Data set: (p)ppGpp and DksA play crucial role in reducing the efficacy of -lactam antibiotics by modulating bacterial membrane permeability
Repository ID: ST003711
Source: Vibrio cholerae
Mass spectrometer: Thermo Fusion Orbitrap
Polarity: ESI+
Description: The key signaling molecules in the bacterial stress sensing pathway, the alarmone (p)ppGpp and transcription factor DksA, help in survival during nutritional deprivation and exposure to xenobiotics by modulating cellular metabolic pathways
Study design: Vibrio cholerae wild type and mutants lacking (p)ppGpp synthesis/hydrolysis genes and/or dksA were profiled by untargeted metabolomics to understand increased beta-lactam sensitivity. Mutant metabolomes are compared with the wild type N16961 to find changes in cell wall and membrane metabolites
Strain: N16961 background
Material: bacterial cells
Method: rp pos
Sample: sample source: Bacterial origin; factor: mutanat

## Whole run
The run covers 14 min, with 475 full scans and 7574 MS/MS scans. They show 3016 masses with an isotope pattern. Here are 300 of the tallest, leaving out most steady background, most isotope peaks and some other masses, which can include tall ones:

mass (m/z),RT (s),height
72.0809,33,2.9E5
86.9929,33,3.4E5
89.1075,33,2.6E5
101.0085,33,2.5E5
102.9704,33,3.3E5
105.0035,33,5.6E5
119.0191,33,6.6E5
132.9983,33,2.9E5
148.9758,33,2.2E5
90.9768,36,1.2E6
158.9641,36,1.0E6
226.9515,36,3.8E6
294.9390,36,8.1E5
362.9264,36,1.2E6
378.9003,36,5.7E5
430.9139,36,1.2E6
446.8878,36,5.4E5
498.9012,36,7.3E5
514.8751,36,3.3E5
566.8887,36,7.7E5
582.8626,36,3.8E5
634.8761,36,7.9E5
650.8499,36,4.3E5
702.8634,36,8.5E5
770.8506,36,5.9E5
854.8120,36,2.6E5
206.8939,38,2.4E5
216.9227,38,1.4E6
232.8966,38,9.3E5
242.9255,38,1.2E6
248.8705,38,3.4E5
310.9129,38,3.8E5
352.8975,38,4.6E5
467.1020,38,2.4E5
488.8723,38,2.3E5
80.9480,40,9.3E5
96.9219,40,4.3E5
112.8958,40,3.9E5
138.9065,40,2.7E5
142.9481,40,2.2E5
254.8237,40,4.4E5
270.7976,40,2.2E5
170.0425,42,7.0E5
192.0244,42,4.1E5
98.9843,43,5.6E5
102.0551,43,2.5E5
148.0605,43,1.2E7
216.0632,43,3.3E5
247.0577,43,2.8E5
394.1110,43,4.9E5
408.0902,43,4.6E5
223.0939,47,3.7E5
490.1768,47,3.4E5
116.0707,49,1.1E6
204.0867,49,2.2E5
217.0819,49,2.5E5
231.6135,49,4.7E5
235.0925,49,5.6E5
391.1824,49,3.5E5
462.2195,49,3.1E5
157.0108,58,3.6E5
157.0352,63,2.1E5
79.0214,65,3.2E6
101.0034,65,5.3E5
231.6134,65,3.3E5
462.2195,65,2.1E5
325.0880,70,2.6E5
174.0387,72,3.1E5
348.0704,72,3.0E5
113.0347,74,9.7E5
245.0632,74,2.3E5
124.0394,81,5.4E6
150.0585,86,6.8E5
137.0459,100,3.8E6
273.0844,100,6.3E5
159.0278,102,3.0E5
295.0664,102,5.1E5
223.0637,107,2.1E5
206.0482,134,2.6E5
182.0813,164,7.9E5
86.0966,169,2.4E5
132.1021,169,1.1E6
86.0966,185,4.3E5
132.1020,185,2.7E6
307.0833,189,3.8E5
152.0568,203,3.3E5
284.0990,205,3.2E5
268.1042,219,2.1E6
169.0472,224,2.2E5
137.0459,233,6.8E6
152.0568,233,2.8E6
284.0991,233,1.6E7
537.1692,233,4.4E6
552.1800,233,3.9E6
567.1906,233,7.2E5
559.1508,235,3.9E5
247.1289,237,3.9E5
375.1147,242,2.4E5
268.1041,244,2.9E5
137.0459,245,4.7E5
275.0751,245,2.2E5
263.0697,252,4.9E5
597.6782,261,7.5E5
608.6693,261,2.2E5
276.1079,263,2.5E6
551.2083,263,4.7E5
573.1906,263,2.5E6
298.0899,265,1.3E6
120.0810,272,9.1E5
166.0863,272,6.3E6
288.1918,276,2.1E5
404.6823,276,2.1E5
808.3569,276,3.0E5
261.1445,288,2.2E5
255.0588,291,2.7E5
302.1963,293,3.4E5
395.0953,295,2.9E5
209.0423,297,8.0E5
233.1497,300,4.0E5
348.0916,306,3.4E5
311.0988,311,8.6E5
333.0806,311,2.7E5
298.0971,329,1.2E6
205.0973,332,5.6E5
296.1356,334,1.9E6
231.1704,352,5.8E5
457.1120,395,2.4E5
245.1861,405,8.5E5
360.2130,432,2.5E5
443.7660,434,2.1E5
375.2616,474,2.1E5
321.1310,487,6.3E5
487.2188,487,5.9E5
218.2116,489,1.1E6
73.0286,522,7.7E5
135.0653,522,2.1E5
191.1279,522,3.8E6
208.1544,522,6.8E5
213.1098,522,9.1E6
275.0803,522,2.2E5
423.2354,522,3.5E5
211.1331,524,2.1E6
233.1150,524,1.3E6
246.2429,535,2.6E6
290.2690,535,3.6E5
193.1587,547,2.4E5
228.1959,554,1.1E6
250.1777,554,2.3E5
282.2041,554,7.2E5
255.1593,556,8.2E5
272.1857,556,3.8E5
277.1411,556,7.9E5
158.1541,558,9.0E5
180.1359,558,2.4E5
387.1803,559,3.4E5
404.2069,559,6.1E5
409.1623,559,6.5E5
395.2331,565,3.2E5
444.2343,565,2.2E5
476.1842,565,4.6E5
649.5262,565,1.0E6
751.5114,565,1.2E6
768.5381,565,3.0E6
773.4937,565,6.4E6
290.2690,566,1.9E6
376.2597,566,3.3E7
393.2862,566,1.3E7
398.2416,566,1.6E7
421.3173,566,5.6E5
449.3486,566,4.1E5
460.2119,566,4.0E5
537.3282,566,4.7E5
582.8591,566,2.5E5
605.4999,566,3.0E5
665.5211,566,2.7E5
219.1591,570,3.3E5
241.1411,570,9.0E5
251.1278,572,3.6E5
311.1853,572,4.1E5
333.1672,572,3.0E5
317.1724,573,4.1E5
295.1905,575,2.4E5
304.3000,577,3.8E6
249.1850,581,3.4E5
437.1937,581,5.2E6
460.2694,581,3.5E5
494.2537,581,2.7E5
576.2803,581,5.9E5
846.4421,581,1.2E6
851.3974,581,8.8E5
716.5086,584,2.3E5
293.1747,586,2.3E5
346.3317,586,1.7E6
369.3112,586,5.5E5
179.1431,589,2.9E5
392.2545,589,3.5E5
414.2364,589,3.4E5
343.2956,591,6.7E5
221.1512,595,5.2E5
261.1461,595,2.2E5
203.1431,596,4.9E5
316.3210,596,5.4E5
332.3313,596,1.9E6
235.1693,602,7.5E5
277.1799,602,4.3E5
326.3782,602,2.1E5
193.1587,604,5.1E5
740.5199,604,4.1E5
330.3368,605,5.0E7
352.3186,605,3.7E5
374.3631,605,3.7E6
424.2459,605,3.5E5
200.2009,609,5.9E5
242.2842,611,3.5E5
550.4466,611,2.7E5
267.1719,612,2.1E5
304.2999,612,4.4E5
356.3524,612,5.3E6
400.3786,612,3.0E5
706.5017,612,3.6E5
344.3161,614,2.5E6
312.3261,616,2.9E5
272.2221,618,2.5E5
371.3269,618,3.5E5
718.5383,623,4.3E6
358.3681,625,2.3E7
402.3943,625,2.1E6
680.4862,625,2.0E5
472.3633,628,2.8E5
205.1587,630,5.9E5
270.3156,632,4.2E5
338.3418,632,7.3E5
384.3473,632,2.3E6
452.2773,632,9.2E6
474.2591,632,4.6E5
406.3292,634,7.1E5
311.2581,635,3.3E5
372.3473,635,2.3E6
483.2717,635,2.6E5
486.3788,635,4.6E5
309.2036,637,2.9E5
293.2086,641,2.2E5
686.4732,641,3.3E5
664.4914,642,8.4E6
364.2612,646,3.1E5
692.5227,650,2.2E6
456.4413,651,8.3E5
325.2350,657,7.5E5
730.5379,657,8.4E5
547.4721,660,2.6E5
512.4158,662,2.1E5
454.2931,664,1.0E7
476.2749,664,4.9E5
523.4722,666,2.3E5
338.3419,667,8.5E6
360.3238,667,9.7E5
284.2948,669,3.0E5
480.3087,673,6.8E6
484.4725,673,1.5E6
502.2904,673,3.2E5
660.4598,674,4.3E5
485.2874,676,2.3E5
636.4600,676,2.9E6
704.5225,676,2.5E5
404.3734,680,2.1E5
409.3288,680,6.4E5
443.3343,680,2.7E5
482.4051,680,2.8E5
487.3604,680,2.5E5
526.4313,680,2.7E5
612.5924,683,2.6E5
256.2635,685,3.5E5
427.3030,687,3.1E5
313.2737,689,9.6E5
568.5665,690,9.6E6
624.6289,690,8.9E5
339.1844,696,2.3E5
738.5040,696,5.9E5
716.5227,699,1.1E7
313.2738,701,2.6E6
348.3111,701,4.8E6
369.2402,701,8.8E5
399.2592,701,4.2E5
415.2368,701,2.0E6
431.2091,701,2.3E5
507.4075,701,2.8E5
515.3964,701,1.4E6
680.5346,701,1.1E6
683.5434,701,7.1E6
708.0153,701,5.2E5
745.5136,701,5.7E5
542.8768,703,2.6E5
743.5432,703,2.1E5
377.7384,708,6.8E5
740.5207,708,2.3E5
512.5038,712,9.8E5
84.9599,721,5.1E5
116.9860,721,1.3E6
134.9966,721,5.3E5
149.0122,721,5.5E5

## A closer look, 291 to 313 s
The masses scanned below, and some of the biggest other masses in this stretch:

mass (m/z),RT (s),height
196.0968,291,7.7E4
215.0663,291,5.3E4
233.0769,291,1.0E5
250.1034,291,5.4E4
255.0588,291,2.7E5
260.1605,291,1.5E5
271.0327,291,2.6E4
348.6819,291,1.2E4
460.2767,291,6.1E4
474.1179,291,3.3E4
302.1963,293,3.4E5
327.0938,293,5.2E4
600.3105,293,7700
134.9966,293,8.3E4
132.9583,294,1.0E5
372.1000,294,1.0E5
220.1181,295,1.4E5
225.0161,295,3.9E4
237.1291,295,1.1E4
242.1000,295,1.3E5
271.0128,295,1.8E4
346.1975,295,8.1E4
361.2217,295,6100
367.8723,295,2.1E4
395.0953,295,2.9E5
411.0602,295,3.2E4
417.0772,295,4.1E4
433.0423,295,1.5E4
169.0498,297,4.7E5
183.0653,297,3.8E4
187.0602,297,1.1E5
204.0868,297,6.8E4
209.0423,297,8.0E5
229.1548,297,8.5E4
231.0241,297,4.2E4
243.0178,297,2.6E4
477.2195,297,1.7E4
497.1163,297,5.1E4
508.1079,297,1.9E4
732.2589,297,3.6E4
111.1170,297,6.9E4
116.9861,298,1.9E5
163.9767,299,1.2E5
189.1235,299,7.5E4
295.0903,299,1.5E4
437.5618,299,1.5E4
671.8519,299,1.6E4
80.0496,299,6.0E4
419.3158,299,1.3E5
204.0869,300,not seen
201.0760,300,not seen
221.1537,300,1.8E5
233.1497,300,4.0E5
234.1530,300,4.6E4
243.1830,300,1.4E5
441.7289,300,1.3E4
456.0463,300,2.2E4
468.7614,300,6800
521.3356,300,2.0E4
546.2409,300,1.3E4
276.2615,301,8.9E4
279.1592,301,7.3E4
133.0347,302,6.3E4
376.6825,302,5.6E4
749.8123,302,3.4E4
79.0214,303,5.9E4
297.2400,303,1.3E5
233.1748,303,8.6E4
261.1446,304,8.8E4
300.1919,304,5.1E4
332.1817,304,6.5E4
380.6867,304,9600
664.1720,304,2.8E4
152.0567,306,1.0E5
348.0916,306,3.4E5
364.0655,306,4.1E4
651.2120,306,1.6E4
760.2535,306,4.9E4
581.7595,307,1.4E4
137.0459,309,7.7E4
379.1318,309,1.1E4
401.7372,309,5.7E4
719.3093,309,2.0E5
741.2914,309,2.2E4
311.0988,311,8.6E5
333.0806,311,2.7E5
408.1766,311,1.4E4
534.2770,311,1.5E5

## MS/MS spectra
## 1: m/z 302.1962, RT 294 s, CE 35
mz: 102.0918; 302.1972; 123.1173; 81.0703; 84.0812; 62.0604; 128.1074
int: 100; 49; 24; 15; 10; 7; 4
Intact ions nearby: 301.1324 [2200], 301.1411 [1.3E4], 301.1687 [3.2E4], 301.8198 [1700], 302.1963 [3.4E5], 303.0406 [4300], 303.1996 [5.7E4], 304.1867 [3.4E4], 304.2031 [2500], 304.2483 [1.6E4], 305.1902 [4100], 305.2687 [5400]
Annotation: [M+H]+ of C15H27NO5; best candidate, uncertain: CC1(C)CC(OC(=O)CCC(=O)O)CC(C)(C)N1CCO.
Ranked candidates for C15H27NO5 [M+H]+:
  CC1(C)CC(OC(=O)CCC(=O)O)CC(C)(C)N1CCO: 64%
  CC1(C)CC(O)CC(C)(C)N1CCOC(=O)CCC(=O)O: 5%
  CCON1C(C)(C)CC(OC(=O)CCC(=O)O)CC1(C)C: 4%
  CC(O)N1C(C)(C)CC(OC(=O)CCC(=O)O)CC1(C)C: 3%
  something else: 24%
Fragment ions:
  m/z 302.1972 precursor
  m/z 128.1074 C7H14NO+
  m/z 123.1173 C9H15+
  m/z 102.0918 C5H12NO+
  m/z 84.0812 C5H10N+
  m/z 81.0703 C6H9+
  m/z 62.0604 C2H8NO+

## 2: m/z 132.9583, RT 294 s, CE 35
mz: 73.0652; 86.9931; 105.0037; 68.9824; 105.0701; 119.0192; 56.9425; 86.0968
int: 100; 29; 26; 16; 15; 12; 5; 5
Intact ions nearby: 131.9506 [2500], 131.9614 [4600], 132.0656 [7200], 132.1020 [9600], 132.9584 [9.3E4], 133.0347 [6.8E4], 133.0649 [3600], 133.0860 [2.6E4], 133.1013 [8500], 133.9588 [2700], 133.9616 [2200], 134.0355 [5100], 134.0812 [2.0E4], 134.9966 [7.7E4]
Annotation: Unassigned. The spectrum may be mixed.

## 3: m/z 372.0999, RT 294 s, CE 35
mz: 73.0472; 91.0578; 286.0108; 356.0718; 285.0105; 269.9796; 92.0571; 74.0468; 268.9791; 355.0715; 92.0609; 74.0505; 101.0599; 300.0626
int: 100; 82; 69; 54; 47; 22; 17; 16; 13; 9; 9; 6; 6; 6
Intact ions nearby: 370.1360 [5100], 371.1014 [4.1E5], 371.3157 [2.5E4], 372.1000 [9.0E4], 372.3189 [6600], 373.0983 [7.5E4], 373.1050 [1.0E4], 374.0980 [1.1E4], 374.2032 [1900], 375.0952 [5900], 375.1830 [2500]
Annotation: Small ions: 101.0599 C5H9O2+.

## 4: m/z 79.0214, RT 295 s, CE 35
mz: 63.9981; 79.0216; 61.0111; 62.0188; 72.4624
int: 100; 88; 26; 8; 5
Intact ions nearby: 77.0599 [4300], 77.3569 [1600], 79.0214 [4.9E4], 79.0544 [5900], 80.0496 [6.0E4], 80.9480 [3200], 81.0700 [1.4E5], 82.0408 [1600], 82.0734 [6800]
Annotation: Best structure, with high confidence: Dimethyl sulfoxide, C[S+](C)[O-] (C2H6OS, [M+H]+).
Ranked candidates for C2H6OS [M+H]+:
  Dimethyl sulfoxide, C[S+](C)[O-]: 90%
  something else: 10%
Fragment ions:
  m/z 79.0216 precursor
  m/z 61.0111 C2H5S+ (H2O lost)

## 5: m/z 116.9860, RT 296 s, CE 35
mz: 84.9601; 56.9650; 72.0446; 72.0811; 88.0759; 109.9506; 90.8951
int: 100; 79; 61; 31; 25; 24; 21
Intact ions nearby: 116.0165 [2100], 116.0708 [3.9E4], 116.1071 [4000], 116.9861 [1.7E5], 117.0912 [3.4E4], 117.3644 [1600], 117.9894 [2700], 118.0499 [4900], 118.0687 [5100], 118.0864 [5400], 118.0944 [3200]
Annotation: Reads as inorganic or metal-containing ion. A better scan would help confirm this.

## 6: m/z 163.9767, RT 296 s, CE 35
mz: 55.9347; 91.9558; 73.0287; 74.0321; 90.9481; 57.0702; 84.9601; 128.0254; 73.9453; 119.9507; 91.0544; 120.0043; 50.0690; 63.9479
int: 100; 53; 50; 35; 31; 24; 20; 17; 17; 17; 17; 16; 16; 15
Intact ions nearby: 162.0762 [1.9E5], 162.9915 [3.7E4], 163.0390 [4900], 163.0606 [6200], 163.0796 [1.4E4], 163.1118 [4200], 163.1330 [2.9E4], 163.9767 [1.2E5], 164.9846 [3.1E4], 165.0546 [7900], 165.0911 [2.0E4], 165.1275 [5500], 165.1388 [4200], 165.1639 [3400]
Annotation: Probably not a sample metabolite as such: iron adduct ion, FeC3H8O4+.

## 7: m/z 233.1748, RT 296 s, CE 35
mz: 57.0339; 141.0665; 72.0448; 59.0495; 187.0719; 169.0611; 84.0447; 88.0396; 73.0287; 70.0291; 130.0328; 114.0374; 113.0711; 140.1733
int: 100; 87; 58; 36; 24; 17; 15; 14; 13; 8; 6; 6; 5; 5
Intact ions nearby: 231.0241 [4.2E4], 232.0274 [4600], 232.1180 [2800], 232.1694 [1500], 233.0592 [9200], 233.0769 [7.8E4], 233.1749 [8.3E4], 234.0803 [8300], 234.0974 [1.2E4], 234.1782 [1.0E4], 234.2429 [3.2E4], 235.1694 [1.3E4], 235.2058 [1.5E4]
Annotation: Ion formula C12H25O4+; adduct and structure open. Some main peaks are unassigned, so the spectrum may be mixed. The spectrum may be mixed.

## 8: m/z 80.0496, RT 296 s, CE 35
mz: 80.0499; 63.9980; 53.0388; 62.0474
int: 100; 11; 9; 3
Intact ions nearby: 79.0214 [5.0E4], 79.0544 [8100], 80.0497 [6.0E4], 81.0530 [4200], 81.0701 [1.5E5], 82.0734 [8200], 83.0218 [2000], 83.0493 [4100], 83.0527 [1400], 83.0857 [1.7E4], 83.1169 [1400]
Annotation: Best ion formula, uncertain: C5H6N+.

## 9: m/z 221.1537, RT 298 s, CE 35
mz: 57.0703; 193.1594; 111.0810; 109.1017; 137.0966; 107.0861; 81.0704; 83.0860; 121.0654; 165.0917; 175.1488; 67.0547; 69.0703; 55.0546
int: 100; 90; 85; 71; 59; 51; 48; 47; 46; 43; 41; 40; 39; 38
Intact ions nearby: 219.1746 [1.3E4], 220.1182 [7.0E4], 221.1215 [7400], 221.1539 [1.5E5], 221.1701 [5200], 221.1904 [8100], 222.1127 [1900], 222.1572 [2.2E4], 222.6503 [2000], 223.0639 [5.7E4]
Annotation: Ion formula C14H21O2+; adduct and structure open.
Fragment ions:
  m/z 193.1594 C13H21O+ (CO lost)
  m/z 175.1488 C13H19+ (CH2O2 lost)
  m/z 165.0917 C10H13O2+ (C4H8 lost)
  m/z 137.0966 C9H13O+ (C5H8O lost)
  m/z 121.0654 C8H9O+
  m/z 111.0810 C7H11O+
  m/z 109.1017 C8H13+
  m/z 107.0861 C8H11+
  m/z 83.0860 C6H11+
  m/z 81.0704 C6H9+
  m/z 69.0703 C5H9+
  m/z 67.0547 C5H7+
  m/z 57.0703 C4H9+
  m/z 55.0546 C4H7+

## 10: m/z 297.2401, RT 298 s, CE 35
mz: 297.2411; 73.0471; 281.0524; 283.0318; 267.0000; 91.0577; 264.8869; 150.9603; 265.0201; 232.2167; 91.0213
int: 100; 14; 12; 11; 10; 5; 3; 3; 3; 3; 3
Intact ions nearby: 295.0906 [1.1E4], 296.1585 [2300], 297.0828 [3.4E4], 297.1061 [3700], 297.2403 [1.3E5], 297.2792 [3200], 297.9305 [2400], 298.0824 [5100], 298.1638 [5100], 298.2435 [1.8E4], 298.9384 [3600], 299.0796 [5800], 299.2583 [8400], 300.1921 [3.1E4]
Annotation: Ion formula C16H34NaO3+; adduct and structure open. This ion alone may not settle the call.

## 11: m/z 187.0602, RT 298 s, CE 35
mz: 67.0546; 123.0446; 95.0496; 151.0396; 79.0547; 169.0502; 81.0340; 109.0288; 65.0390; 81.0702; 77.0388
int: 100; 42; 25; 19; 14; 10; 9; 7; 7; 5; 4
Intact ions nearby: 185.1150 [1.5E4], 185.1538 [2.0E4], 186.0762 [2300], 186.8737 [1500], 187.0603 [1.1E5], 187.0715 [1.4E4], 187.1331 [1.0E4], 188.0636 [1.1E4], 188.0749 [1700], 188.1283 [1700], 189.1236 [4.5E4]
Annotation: Ion formula C8H11O5+; adduct and structure open.
Fragment ions:
  m/z 169.0502 C8H9O4+ (H2O lost)
  m/z 151.0396 C8H7O3+ (2 H2O lost)
  m/z 123.0446 C7H7O2+ (CH2O2 + H2O lost)
  m/z 109.0288 C6H5O2+ (C2H6O3 lost)
  m/z 95.0496 C6H7O+ (C2H4O4 lost)
  m/z 81.0702 C6H9+
  m/z 81.0340 C5H5O+
  m/z 79.0547 C6H7+
  m/z 77.0388 C6H5+
  m/z 67.0546 C5H7+
  m/z 65.0390 C5H5+

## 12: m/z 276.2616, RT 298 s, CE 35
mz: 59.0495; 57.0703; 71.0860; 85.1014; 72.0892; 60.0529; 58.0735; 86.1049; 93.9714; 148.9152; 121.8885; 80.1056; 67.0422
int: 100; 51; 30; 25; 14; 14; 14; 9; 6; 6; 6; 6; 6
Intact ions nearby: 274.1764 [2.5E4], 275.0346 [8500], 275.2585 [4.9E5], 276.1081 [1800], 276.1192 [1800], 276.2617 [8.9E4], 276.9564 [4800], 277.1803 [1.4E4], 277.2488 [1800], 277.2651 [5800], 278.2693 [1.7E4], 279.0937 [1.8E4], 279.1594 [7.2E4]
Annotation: C16H35O3+; most likely C16H34O3 as [M+H]+. No structure assigned. The selected precursor is its M+1 isotope peak.

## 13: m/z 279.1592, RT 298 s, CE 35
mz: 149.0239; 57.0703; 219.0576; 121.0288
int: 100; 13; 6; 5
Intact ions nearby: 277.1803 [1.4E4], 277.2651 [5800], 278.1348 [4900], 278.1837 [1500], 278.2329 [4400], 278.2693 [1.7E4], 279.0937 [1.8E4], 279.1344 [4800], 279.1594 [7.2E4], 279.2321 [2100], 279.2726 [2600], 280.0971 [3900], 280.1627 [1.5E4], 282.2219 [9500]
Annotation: Likely Dibutyl phthalate, CCCCOC(=O)c1ccccc1C(=O)OCCCC or a close isomer (C16H22O4, [M+H]+). Class: Benzene and substituted derivatives.
Fragment ions:
  m/z 149.0239 C8H5O3+
  m/z 121.0288 C7H5O2+
  m/z 57.0703 C4H9+

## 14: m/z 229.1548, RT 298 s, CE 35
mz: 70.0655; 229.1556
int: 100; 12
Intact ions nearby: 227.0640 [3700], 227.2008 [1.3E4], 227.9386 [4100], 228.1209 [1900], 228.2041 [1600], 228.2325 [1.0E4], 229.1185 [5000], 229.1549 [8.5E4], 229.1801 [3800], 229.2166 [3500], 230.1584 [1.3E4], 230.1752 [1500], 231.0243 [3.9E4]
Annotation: Best ion formula, uncertain: C11H21N2O3+.
Ranked candidates for C11H20N2O3 [M+H]+:
  Pro-ile, CCC(C)C(NC(=O)C1CCCN1)C(=O)O: 17%
  something else: 83%
Fragment ions:
  m/z 229.1556 precursor
  m/z 70.0655 C4H8N+

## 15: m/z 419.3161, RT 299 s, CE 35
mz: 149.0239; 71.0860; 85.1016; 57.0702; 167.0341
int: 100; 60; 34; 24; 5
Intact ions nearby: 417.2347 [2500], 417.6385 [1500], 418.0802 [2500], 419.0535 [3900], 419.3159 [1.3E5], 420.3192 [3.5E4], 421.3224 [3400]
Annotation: C26H43O4+ fits the precursor's mass; [M+H]+ of C26H42O4. Structure not assigned.
Fragment ions:
  m/z 167.0341 C8H7O4+
  m/z 149.0239 C8H5O3+
  m/z 85.1016 C6H13+
  m/z 71.0860 C5H11+
  m/z 57.0702 C4H9+

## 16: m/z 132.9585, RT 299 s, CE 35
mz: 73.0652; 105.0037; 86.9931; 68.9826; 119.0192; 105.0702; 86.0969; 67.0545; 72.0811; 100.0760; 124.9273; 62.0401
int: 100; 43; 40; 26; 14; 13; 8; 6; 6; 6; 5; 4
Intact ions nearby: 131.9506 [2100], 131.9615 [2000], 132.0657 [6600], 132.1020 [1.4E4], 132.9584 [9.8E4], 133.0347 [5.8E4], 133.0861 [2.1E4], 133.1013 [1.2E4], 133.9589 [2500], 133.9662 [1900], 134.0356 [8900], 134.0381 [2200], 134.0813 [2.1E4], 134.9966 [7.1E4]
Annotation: Unassigned.

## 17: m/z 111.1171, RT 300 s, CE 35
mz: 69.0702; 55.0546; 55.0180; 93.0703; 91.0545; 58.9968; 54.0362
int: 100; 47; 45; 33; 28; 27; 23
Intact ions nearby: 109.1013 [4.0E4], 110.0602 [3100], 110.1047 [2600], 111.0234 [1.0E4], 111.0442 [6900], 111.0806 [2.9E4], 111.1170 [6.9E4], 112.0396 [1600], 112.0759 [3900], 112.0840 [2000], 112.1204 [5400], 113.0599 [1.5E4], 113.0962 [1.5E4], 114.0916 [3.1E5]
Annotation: Ion formula C8H15+; adduct and structure open.

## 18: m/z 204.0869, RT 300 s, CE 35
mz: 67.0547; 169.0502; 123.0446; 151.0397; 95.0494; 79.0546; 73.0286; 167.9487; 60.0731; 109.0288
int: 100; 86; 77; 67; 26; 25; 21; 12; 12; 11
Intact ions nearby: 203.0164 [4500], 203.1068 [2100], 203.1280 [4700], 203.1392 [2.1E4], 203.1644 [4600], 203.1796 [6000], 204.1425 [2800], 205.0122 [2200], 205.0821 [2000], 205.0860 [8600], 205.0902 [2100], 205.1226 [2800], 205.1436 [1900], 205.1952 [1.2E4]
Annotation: [M+NH4]+ of C8H10O5; best candidate, uncertain: Endothall, O=C(O)C1C2CCC(O2)C1C(=O)O.
Ranked candidates for C8H10O5 [M+NH4]+:
  Endothall, O=C(O)C1C2CCC(O2)C1C(=O)O: 63%
  something else: 37%
Fragment ions:
  m/z 169.0502 C8H9O4+ (H2O + NH3 lost)
  m/z 151.0397 C8H7O3+ (2 H2O + NH3 lost)
  m/z 123.0446 C7H7O2+
  m/z 109.0288 C6H5O2+
  m/z 95.0494 C6H7O+
  m/z 79.0546 C6H7+
  m/z 73.0286 C3H5O2+
  m/z 67.0547 C5H7+

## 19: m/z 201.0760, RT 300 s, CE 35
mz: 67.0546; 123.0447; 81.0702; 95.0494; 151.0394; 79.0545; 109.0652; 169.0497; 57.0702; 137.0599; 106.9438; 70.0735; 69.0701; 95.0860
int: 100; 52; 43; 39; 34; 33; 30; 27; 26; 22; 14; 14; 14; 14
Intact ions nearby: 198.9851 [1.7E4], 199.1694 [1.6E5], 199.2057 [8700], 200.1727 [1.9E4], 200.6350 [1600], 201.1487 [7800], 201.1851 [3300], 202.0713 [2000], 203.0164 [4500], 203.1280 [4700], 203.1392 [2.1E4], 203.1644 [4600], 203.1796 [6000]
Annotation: C9H13O5+; most likely C9H12O5 as [M+H]+. No structure assigned.
Fragment ions:
  m/z 169.0497 C8H9O4+ (CH4O lost)
  m/z 151.0394 C8H7O3+
  m/z 137.0599 C8H9O2+ (CH2O2 + H2O lost)
  m/z 123.0447 C7H7O2+ (C2H6O3 lost)
  m/z 109.0652 C7H9O+ (C2H4O4 lost)
  m/z 95.0860 C7H11+
  m/z 95.0494 C6H7O+
  m/z 81.0702 C6H9+
  m/z 79.0545 C6H7+
  m/z 69.0701 C5H9+
  m/z 67.0546 C5H7+
  m/z 57.0702 C4H9+

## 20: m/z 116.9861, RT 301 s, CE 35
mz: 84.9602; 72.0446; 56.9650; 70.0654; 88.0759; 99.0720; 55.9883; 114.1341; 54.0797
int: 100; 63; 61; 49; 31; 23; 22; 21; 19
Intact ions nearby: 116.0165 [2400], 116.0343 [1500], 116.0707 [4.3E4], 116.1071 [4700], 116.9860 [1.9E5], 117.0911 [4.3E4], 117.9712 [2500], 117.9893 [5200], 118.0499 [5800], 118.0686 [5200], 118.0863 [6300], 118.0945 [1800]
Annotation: Reads as inorganic or metal-containing ion. A better scan would help confirm this.

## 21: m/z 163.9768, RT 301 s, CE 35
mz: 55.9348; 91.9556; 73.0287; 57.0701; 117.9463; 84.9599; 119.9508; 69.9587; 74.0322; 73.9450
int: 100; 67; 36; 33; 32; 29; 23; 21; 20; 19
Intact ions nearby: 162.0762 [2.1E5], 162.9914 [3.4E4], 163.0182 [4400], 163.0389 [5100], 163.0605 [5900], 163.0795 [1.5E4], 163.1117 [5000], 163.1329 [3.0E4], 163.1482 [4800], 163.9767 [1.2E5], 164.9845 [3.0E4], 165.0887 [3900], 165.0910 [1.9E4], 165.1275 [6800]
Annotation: Reads as inorganic or metal-containing ion.

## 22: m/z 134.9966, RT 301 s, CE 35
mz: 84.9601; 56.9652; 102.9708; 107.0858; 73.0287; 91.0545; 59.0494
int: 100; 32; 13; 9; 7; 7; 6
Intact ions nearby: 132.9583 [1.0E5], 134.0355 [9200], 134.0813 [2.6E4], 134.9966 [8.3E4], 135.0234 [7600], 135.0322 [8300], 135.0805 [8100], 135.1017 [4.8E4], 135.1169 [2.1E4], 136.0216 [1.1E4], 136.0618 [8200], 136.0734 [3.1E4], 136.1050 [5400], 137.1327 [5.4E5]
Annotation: Reads as inorganic or metal-containing ion. The spectrum may be mixed.

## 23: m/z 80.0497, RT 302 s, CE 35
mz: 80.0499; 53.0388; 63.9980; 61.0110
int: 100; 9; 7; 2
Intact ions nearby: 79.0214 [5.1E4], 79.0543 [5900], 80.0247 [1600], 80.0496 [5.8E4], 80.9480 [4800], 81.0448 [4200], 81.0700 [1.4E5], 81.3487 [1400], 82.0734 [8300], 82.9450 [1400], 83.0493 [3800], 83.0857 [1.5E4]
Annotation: Best ion formula, uncertain: C5H6N+.

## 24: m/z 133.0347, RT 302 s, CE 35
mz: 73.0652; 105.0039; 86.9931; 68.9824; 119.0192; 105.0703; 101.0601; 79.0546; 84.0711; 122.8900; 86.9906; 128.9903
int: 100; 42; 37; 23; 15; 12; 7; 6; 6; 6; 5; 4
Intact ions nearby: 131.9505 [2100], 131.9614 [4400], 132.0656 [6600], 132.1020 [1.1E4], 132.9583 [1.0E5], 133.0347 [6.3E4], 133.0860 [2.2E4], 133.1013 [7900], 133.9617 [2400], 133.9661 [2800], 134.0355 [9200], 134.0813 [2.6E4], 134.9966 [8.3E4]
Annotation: Probably not a sample metabolite as such: magnesium adduct ion, MgC3H9O4+. A better scan would help confirm this. The spectrum may be mixed.

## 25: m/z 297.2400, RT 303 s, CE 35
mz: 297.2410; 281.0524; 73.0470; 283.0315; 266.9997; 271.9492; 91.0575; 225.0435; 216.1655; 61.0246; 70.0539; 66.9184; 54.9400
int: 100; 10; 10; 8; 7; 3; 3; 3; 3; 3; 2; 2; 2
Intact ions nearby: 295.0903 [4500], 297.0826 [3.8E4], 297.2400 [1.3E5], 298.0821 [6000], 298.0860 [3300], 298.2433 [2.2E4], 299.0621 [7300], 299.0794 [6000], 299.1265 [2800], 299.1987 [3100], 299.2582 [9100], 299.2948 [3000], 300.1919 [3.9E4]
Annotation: Ion formula C16H34NaO3+; adduct and structure open. This ion alone may not settle the call.

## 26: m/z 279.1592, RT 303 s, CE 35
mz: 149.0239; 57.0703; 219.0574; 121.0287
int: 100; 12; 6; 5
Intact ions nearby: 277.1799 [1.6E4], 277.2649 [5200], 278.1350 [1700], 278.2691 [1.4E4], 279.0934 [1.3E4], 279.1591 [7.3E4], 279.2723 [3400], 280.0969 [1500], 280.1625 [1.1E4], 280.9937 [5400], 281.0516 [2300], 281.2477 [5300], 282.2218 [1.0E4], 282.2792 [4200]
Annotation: Likely Dibutyl phthalate, CCCCOC(=O)c1ccccc1C(=O)OCCCC or a close isomer (C16H22O4, [M+H]+). Class: Benzene and substituted derivatives.
Fragment ions:
  m/z 149.0239 C8H5O3+
  m/z 121.0287 C7H5O2+
  m/z 57.0703 C4H9+

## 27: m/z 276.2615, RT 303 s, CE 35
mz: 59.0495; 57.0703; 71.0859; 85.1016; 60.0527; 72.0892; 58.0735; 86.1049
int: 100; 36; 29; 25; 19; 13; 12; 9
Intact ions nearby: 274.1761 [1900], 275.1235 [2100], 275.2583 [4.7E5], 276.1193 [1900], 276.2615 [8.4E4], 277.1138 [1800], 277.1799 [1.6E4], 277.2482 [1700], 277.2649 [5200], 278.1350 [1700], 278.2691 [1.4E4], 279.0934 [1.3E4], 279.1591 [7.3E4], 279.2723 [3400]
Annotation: C16H35O3+; most likely C16H34O3 as [M+H]+. No structure assigned. The selected precursor is its M+1 isotope peak.

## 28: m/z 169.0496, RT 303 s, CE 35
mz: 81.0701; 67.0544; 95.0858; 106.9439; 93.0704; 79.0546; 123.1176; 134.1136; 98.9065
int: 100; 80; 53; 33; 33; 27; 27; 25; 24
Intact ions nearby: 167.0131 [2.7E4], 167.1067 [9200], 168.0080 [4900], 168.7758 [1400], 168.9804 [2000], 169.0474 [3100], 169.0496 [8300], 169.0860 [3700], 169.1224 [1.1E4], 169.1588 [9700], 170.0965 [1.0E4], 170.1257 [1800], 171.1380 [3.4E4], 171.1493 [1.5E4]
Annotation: Best ion formula, uncertain: C8H9O4+. The spectrum may be mixed.
Ranked candidates for C8H8O4 [M+H]+:
  4a,5,8,8a-tetrahydro-1,4-benzodioxine-2,3-dione, O=C1OC2CC=CCC2OC1=O: 8%
  2-hex-5-en-2-ynoxy-2-oxoacetic acid, C=CCC#CCOC(=O)C(=O)O: 7%
  5,10-dioxatricyclo[5.3.0.04,8]decane-6,9-dione, O=C1OC2CCC3OC(=O)C2C13: 5%
  something else: 80%
Fragment ions:
  m/z 81.0701 C6H9+ (C2O4 lost)
  m/z 79.0546 C6H7+ (C2H2O4 lost)
  m/z 67.0544 C5H7+

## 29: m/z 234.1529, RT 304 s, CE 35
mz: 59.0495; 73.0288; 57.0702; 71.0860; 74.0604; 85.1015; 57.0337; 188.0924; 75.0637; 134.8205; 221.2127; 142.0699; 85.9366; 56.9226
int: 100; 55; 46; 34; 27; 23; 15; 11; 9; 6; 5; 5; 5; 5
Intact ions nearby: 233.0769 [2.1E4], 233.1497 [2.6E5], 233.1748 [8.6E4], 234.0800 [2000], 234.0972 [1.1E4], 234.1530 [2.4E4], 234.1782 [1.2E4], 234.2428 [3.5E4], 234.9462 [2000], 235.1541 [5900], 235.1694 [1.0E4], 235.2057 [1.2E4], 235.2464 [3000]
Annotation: C10H21N2O4+; most likely C10H20N2O4 as [M+H]+. No structure assigned. The selected precursor is its M+1 isotope peak. The spectrum may be mixed.

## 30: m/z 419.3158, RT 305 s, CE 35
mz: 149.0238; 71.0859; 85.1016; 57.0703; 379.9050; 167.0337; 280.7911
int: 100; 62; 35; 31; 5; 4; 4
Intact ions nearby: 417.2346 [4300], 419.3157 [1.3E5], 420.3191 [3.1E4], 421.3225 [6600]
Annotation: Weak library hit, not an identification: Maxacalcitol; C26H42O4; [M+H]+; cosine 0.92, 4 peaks. Tentative formulas, best first: C26H43O4+ 0.88. The first would be C26H42O4 as [M+H]+. Assuming C26H43O4+: peaks explained: 167.0337 C8H7O4+, 149.0238 C8H5O3+, 85.1016 C6H13+, 71.0859 C5H11+, 57.0703 C4H9+.

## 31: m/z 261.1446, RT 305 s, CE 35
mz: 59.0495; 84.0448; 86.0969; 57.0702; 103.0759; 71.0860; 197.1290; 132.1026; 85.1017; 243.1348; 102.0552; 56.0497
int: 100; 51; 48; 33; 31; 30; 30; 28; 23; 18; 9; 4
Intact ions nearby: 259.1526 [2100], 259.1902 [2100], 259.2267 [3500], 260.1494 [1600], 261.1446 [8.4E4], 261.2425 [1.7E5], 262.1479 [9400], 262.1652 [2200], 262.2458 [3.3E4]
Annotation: C11H21N2O5+; most likely C11H20N2O5 as [M+H]+. No structure assigned. Class: Carboxylic acids and derivatives. The spectrum may be mixed.
Ranked candidates for C11H20N2O5 [M+H]+:
  Isoleucylglutamate, CCC(C)C(N)C(=O)NC(CCC(=O)O)C(=O)O: 15%
  Leu-Glu, CC(C)CC(N)C(=O)NC(CCC(=O)O)C(=O)O: 14%
  something else: 71%
Fragment ions:
  m/z 243.1348 C11H19N2O4+ (H2O lost)
  m/z 197.1290 C10H17N2O2+ (CH2O2 + H2O lost)
  m/z 132.1026 C6H14NO2+
  m/z 103.0759 C5H11O2+
  m/z 102.0552 C4H8NO2+
  m/z 86.0969 C5H12N+
  m/z 85.1017 C6H13+
  m/z 84.0448 C4H6NO+
  m/z 71.0860 C5H11+
  m/z 59.0495 C3H7O+
  m/z 57.0702 C4H9+
  m/z 56.0497 C3H6N+

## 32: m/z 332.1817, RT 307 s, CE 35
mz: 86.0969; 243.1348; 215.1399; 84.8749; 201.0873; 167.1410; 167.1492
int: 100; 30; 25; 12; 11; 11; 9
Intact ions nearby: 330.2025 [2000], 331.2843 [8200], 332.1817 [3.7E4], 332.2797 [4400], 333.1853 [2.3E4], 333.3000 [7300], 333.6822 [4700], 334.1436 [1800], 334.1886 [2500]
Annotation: Small ions: 86.0969 C5H12N+. Commonly read as 86.0969 (leucine or isoleucine immonium), though other structures fit.

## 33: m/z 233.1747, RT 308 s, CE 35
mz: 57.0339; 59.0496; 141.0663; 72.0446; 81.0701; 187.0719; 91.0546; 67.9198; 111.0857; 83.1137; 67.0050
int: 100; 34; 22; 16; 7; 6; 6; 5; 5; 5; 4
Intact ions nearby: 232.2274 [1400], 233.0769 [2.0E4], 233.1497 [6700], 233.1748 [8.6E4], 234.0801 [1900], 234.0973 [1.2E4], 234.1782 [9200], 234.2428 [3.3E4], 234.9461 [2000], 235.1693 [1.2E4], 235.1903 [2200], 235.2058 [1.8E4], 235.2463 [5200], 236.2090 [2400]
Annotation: Ion formula C12H25O4+; adduct and structure open.
Fragment ions:
  m/z 91.0546 C7H7+
  m/z 81.0701 C6H9+
  m/z 59.0496 C3H7O+
  m/z 57.0339 C3H5O+

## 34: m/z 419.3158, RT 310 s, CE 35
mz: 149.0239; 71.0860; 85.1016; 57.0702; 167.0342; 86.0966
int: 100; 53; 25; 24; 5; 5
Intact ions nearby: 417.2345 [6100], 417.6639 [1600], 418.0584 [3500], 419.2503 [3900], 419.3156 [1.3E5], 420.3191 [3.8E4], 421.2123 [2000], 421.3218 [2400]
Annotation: Formula only (level 4): C26H42O4, [M+H]+.
Fragment ions:
  m/z 167.0342 C8H7O4+
  m/z 149.0239 C8H5O3+
  m/z 85.1016 C6H13+
  m/z 71.0860 C5H11+
  m/z 57.0702 C4H9+

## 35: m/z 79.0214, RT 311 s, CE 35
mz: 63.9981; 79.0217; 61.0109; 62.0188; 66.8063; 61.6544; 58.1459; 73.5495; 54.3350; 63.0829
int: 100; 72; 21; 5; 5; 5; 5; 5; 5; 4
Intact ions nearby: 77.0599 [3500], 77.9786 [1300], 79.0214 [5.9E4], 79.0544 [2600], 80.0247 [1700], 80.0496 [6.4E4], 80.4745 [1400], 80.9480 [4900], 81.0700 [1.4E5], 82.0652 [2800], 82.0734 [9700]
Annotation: Best structure, with high confidence: Dimethyl sulfoxide, C[S+](C)[O-] (C2H6OS, [M+H]+).
Ranked candidates for C2H6OS [M+H]+:
  Dimethyl sulfoxide, C[S+](C)[O-]: 90%
  something else: 10%
Fragment ions:
  m/z 79.0217 precursor
  m/z 61.0109 C2H5S+ (H2O lost)

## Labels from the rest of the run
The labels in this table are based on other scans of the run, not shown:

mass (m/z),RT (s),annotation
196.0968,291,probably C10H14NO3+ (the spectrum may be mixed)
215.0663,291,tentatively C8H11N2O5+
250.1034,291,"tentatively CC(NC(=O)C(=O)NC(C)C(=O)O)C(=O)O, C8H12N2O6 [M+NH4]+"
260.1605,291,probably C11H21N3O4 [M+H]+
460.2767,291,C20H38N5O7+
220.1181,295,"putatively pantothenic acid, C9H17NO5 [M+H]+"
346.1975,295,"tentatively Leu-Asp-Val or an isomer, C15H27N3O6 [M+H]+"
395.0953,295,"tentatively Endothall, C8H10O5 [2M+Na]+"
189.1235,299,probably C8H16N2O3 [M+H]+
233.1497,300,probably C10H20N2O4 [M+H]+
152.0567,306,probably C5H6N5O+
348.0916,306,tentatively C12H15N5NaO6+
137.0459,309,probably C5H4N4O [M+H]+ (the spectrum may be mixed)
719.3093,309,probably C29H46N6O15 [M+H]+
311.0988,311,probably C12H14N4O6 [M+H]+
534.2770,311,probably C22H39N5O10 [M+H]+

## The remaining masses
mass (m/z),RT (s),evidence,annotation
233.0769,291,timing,probably [M+H]+ of the molecule that gives 250.1034 (tentatively CC(NC(=O)C(=O)NC(C)C(=O)O)C(=O)O)
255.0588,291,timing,probably [M+Na]+ of the molecule that gives 250.1034 (tentatively CC(NC(=O)C(=O)NC(C)C(=O)O)C(=O)O)
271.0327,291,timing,probably [M+K]+ of the molecule that gives 250.1034 (tentatively CC(NC(=O)C(=O)NC(C)C(=O)O)C(=O)O)
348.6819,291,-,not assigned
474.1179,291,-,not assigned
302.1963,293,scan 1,"tentatively CC1(C)CC(OC(=O)CCC(=O)O)CC(C)(C)N1CCO, C15H27NO5 [M+H]+, usually a lab contaminant"
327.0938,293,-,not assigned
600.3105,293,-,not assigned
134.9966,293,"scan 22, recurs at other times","probably an inorganic or metal-containing ion (perhaps background, or a peak's tail)"
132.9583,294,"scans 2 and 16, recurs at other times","not assigned (perhaps background, or a peak's tail)"
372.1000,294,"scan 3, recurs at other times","not assigned (perhaps background, or a peak's tail)"
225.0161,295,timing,probably [M+K]+ of the molecule that gives 395.0953 (tentatively Endothall)
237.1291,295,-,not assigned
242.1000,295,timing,probably [M+Na]+ of the molecule that gives 220.1181 (putatively pantothenic acid)
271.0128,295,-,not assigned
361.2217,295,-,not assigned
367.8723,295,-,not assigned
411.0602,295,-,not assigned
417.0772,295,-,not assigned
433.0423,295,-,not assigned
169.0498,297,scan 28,tentatively C8H9O4+ (the spectrum may be mixed)
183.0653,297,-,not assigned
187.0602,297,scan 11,"C8H11O5+, which with 209.0423, 204.0868 and 231.0241 fits [M+H]+ of C8H10O5"
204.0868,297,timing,probably [M+NH4]+ of the molecule that gives 187.0602 (C8H10O5)
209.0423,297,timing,probably [M+Na]+ of the molecule that gives 187.0602 (C8H10O5)
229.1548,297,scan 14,tentatively C11H21N2O3+
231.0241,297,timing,probably [M+2Na-H]+ of the molecule that gives 187.0602 (C8H10O5)
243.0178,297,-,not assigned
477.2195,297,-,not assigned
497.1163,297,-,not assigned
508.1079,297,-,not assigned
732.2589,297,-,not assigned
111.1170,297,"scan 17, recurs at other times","probably C8H15+ (perhaps background, or a peak's tail)"
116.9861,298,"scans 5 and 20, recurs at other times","probably an inorganic or metal-containing ion (perhaps background, or a peak's tail)"
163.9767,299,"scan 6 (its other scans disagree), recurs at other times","probably an iron adduct ion (perhaps background, or a peak's tail)"
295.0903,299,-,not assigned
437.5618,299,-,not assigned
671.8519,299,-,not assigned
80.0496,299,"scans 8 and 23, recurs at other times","tentatively C5H6N+ (perhaps background, or a peak's tail)"
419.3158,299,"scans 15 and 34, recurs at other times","probably C26H42O4 [M+H]+ (perhaps background, or a peak's tail)"
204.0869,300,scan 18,"tentatively Endothall, C8H10O5 [M+NH4]+ (not in the survey scan, so doubtful)"
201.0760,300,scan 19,"probably C9H12O5 [M+H]+ (not in the survey scan, so doubtful)"
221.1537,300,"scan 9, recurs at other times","C14H21O2+ (perhaps background, or a peak's tail)"
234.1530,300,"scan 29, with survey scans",probably an isotope peak of 233.1497
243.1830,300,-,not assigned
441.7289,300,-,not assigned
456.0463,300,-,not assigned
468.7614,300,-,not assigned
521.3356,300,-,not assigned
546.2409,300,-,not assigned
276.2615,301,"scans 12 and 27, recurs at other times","perhaps an isotope peak of C16H35O3+ (perhaps background, or a peak's tail)"
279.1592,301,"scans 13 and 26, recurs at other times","likely Dibutyl phthalate or an isomer, C16H22O4 [M+H]+, usually a lab contaminant (perhaps background, or a peak's tail)"
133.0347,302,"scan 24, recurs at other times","probably a magnesium adduct ion (perhaps background, or a peak's tail)"
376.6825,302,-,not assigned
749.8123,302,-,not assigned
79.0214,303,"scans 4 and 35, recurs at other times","Dimethyl sulfoxide, C2H6OS [M+H]+, usually a lab contaminant (perhaps background, or a peak's tail)"
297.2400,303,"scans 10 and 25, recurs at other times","probably C16H34NaO3+ (perhaps background, or a peak's tail)"
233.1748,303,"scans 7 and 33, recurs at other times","probably C12H25O4+ (the spectrum may be mixed) (perhaps background, or a peak's tail)"
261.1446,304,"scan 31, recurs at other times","probably C11H20N2O5 [M+H]+ (the spectrum may be mixed) (perhaps background, or a peak's tail)"
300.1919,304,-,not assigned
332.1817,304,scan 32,not assigned
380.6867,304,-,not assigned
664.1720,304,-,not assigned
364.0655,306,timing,probably [M+K]+ of the molecule that gives 348.0916 (tentatively C12H15N5O6)
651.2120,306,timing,probably [2M+H]+ of the molecule that gives 348.0916 (tentatively C12H15N5O6)
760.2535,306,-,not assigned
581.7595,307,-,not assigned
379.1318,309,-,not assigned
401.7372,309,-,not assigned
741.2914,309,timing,probably [M+Na]+ of the molecule that gives 719.3093 (C29H46N6O15)
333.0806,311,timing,probably [M+Na]+ of the molecule that gives 311.0988 (C12H14N4O6)
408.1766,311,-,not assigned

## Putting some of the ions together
- At 291 s, 4 masses probably come from one molecule, tentatively CC(NC(=O)C(=O)NC(C)C(=O)O)C(=O)O (C8H12N2O6): 250.1034 [M+NH4]+, 233.0769 [M+H]+, 255.0588 [M+Na]+ and 271.0327 [M+K]+.
- At 295 s, 2 masses probably come from one molecule, putatively pantothenic acid (C9H17NO5): 220.1181 [M+H]+ and 242.1000 [M+Na]+.
- At 295 s, 2 masses probably come from one molecule, tentatively Endothall (C8H10O5): 395.0953 [2M+Na]+ and 225.0161 [M+K]+.
- At 297 s, 4 masses probably come from one molecule, C8H10O5: 187.0602 [M+H]+, 209.0423 [M+Na]+, 204.0868 [M+NH4]+ and 231.0241 [M+2Na-H]+.
- At 306 s, 3 masses probably come from one molecule, C12H15N5O6: 348.0916 [M+Na]+, 364.0655 [M+K]+ and 651.2120 [2M+H]+.
- At 309 s, 2 masses probably come from one molecule, C29H46N6O15: 719.3093 [M+H]+ and 741.2914 [M+Na]+.
- At 311 s, 2 masses probably come from one molecule, C12H14N4O6: 311.0988 [M+H]+ and 333.0806 [M+Na]+.